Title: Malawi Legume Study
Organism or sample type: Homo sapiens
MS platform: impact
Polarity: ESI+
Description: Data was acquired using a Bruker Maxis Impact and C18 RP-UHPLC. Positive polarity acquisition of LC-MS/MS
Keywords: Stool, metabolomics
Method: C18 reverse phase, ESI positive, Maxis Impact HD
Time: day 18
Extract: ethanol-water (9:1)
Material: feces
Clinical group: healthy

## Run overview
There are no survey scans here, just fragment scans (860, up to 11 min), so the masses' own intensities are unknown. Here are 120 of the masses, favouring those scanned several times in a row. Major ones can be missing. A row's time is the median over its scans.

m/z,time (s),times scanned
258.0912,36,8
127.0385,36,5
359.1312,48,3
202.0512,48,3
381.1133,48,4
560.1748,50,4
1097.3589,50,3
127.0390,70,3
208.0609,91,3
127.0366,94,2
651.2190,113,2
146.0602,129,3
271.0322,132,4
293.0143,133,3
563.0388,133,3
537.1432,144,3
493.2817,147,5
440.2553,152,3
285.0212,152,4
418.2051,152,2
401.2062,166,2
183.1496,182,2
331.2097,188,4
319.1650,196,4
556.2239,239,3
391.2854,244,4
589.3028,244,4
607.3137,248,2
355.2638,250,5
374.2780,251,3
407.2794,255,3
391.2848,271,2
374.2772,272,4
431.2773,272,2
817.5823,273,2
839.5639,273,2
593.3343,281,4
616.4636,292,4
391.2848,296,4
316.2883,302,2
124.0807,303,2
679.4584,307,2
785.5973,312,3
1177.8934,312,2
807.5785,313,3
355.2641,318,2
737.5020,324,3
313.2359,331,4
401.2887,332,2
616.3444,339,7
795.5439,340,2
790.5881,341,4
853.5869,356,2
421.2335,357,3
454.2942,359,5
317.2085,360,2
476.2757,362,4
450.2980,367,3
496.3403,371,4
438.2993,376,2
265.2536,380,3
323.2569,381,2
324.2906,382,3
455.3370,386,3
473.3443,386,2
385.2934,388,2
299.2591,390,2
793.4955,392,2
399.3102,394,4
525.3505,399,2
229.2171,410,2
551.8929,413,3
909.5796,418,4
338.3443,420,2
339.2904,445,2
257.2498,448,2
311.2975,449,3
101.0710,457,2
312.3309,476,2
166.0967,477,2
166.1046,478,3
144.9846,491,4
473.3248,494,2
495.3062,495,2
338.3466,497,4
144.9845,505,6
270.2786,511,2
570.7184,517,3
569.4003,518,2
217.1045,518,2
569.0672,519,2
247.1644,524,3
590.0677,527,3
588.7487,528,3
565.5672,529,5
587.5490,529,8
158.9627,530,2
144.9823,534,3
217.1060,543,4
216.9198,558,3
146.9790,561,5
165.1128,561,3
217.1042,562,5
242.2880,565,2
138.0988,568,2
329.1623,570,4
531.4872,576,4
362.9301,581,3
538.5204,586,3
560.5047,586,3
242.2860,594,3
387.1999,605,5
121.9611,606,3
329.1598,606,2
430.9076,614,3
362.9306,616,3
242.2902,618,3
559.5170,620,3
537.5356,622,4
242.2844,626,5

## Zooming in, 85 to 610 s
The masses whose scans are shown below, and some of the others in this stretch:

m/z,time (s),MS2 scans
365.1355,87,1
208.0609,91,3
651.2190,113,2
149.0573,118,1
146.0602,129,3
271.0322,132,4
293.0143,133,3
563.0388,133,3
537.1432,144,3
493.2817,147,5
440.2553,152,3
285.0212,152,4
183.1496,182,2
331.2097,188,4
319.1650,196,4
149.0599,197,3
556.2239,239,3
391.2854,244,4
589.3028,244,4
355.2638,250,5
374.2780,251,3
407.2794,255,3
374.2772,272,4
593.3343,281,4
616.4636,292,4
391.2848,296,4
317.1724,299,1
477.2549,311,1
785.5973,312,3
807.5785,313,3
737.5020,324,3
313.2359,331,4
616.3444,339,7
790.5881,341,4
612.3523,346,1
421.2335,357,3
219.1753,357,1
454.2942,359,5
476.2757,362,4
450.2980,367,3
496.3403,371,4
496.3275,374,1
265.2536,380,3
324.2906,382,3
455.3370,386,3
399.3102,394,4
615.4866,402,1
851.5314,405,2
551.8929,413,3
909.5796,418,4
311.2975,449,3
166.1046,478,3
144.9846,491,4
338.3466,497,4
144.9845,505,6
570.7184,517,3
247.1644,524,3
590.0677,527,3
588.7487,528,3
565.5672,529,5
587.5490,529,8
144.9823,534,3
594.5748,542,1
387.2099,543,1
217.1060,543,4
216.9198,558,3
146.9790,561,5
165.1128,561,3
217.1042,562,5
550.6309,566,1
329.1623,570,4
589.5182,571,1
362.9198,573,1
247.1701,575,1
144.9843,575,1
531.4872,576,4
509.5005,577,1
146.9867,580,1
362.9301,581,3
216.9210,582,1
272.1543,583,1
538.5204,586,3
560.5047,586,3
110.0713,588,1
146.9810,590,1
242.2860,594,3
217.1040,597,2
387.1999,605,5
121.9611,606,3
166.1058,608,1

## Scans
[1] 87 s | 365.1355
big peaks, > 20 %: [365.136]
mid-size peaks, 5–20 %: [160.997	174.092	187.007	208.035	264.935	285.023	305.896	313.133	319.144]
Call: Tentative composition C20H22NaO5+. This ion alone may not settle the call.

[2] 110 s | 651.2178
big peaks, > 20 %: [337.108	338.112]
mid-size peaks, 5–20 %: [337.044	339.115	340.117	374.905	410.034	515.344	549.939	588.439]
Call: [2M+Na]+ of C18H18O5; best candidate, uncertain: Diethylene glycol dibenzoate, O=C(OCCOCCOC(=O)c1ccccc1)c1ccccc1. This ion alone may not settle the call.

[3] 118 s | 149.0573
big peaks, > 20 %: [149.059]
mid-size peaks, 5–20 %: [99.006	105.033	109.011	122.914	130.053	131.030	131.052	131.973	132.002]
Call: Tentative composition C7H10NaO2+. This scan alone may not settle the call.

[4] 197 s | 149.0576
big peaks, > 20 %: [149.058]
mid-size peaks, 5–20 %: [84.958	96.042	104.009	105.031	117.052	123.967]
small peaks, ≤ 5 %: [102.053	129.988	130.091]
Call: Tentative composition C7H10NaO2+.

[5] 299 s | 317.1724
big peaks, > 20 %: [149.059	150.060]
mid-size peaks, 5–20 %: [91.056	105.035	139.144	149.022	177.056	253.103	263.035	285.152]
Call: Tentative composition C17H26NaO4+.
Fragment ions: 105.035 = C7H5O+; 149.022 = C6H6NaO3+; 149.059 = C9H9O2+; 177.056 = C10H9O3+

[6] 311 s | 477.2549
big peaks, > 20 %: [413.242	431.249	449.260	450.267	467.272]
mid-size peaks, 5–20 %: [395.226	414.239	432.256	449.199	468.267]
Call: Precursor loses CO to 449.260, CH2O2 to 431.249.

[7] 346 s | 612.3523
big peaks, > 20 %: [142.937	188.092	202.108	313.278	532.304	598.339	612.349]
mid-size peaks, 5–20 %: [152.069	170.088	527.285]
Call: Unassigned.

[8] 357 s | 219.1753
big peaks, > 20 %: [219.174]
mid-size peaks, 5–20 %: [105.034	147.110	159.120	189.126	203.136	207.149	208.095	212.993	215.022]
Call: Tentative composition C15H23O+. This scan alone may not settle the call.

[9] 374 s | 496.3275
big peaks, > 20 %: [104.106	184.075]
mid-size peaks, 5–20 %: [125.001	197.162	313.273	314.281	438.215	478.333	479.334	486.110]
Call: Small ions: 104.106 C5H14NO+.

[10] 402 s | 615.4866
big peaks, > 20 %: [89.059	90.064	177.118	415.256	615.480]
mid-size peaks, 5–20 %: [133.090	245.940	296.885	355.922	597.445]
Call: Small ions: 89.059 C4H9O2+.

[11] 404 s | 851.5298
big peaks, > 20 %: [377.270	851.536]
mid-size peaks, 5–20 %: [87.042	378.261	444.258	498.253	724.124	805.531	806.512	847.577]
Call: Precursor loses CH3NO to 806.512.

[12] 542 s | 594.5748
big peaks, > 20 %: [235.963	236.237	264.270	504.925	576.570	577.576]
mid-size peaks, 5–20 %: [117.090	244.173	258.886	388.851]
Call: Unknown.

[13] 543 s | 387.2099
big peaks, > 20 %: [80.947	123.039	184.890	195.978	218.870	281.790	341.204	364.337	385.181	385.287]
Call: Precursor loses CH2O2 to 341.204.

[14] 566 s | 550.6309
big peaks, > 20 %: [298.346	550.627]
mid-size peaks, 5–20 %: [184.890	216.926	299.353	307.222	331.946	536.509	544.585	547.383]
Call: Tentative composition C38H80N+.

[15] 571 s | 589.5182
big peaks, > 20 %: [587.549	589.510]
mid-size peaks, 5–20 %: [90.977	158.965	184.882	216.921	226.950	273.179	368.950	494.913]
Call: The ion is C36H70NaO4+. This ion alone may not settle the call.

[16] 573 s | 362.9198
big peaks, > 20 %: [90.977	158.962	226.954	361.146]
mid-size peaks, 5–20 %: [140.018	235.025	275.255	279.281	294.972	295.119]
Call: Reads as inorganic or metal-containing ion.

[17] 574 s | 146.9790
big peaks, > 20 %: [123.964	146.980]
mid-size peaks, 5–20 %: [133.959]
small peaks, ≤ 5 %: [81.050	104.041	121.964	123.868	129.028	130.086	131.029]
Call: Reads as inorganic or metal-containing ion.

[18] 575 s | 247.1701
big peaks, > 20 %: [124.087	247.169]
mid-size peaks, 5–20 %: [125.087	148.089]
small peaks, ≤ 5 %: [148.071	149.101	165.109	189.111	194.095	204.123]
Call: Tentative composition C16H23O2+. This scan alone may not settle the call.

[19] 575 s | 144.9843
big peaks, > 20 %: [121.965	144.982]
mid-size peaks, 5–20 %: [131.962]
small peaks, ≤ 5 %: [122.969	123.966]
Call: Tentative composition C5H2N2NaS+. This scan alone may not settle the call. Some main peaks are unassigned, so the spectrum may be mixed.

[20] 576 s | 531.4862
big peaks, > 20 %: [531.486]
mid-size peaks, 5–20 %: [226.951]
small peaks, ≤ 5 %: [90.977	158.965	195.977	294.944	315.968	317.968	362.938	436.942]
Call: The ion is C32H64N2NaO2+. This ion alone may not settle the call.

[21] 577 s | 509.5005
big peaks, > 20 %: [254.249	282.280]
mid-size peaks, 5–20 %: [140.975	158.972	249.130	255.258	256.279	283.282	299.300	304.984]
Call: Tentatively N-[2-(tetradecanoylamino)ethyl]hexadecanamide, CCCCCCCCCCCCCCCC(=O)NCCNC(=O)CCCCCCCCCCCCC or a related isomer (C32H64N2O2, [M+H]+). This scan alone may not settle the call.
Fragment ions: 254.249 = C16H32NO+; 282.280 = C18H36NO+

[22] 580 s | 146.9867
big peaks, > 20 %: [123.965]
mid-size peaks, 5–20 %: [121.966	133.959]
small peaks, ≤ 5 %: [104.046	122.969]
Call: Reads as inorganic or metal-containing ion.

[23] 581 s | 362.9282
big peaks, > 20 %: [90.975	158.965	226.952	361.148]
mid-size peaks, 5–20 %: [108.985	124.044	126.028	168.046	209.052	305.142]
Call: Reads as salt cluster ion. This scan alone may not settle the call.

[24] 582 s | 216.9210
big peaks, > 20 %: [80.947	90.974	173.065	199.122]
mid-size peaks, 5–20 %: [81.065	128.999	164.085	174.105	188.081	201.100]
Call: Tentative composition C5H4Cl3O3+. This scan alone may not settle the call.

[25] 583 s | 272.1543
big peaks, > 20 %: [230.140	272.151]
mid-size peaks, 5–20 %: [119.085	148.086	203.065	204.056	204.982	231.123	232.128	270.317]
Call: Not annotated.

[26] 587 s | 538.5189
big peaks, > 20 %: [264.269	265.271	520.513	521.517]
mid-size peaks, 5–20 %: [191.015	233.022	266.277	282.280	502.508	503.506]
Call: Fragments are those of a ceramide. Mass fits Cer 18:1;O2/16:0, C34H67NO3, as [M+H]+. Double-bond positions are not determined.
Fragment ions: 264.269 = C18H34N+; 282.280 = C18H36NO+; 520.513 = C34H66NO2+

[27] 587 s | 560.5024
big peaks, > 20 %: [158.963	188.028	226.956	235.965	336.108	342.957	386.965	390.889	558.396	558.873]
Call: Elutes with scan 26, and the two masses fit one molecule, C34H67NO3, as [M+H]+ there and [M+Na]+ here. Going by this scan only: Tentative composition C36H66NO3+. This scan alone may not settle the call.

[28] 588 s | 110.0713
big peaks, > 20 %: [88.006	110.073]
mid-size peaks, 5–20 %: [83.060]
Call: The ion is C5H8N3+. This scan alone may not settle the call.

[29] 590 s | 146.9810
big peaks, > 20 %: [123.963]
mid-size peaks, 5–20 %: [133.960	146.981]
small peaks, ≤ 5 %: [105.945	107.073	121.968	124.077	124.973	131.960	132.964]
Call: Reads as inorganic or metal-containing ion.

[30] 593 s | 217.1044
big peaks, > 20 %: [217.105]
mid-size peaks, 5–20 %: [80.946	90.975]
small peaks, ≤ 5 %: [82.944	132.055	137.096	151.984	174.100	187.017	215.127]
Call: Reads as inorganic or metal-containing ion. This scan alone may not settle the call.

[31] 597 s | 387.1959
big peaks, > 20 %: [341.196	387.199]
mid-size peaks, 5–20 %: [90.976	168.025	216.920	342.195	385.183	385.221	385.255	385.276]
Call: No confident match or formula.

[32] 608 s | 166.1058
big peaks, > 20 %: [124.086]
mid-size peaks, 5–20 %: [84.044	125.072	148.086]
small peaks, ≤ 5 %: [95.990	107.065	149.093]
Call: Unassigned.

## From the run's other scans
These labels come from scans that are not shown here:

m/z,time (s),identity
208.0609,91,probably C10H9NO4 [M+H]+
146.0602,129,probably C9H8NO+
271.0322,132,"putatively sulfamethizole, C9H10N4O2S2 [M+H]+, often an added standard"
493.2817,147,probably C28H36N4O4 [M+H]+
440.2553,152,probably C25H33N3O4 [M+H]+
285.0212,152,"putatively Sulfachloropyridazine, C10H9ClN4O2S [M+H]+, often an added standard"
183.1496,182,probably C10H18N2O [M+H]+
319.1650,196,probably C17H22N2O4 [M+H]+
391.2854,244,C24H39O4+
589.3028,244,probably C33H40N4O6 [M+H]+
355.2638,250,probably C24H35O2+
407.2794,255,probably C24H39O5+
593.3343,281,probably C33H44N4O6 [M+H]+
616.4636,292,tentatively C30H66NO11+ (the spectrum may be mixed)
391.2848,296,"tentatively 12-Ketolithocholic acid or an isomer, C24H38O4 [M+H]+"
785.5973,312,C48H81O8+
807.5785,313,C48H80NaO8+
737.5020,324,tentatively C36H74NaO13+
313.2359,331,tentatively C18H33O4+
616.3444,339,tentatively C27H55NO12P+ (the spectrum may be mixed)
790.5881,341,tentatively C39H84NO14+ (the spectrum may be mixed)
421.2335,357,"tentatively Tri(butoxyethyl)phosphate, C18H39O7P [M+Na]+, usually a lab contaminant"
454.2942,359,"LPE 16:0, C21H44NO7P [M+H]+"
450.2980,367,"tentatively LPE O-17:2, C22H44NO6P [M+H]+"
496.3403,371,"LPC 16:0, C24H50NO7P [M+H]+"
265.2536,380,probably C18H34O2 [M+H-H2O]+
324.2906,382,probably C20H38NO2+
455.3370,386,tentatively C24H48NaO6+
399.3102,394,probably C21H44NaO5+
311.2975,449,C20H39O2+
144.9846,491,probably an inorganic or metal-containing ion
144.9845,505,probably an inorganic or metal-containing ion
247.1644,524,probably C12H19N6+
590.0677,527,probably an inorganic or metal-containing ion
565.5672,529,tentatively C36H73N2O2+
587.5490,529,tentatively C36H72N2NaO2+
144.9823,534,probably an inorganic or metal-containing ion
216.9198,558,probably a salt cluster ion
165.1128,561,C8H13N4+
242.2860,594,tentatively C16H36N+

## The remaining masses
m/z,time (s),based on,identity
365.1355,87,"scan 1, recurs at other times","tentatively C20H22NaO5+ (perhaps background, or a peak's tail)"
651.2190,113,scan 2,"tentatively Diethylene glycol dibenzoate, C18H18O5 [2M+Na]+, usually a lab contaminant"
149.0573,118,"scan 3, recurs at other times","tentatively C7H10NaO2+ (perhaps background, or a peak's tail)"
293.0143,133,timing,"probably [M+Na]+ of the molecule that gives 271.0322 (putatively sulfamethizole), often an added standard"
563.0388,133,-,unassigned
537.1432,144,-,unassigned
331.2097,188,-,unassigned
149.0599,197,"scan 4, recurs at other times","tentatively C7H10NaO2+ (perhaps background, or a peak's tail)"
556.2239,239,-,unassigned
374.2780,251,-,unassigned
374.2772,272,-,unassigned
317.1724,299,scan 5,tentatively C17H26NaO4+
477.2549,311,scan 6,unassigned
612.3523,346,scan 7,unassigned
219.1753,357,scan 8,tentatively C15H23O+
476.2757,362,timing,probably [M+Na]+ of the molecule that gives 454.2942 (LPE 16:0)
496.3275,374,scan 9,unassigned
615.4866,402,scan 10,unassigned
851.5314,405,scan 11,unassigned
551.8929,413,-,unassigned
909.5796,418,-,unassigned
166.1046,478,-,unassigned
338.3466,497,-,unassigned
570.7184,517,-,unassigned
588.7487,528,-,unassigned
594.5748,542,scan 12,unassigned
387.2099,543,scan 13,unassigned
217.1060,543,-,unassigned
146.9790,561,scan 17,probably an inorganic or metal-containing ion
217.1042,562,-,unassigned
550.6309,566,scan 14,tentatively C38H80N+
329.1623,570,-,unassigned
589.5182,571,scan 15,probably C36H70NaO4+
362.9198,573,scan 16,probably an inorganic or metal-containing ion
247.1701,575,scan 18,tentatively C16H23O2+
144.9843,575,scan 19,tentatively C5H2N2NaS+ (the spectrum may be mixed)
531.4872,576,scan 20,probably C32H64N2NaO2+
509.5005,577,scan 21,"tentatively N-[2-(tetradecanoylamino)ethyl]hexadecanamide or an isomer, C32H64N2O2 [M+H]+, usually a lab contaminant"
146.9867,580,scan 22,probably an inorganic or metal-containing ion
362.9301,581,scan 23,probably a salt cluster ion
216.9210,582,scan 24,tentatively C5H4Cl3O3+
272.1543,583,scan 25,unassigned
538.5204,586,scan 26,"Cer 18:1;O2/16:0, C34H67NO3 [M+H]+"
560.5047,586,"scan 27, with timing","tentatively C36H66NO3+, though it may just be [M+Na]+ of the molecule that gives 538.5204 (Cer 18:1;O2/16:0)"
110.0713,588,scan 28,probably C5H8N3+
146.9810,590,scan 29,probably an inorganic or metal-containing ion
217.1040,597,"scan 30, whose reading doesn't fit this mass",unassigned
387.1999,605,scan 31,unassigned
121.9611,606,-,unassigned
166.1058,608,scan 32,unassigned

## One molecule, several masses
- At 132 s, 2 masses probably come from one molecule, putatively sulfamethizole (C9H10N4O2S2), often an added standard: 271.0322 [M+H]+ and 293.0143 [M+Na]+.
- At 359 s, 2 masses probably come from one molecule, LPE 16:0 (C21H44NO7P): 454.2942 [M+H]+ and 476.2757 [M+Na]+.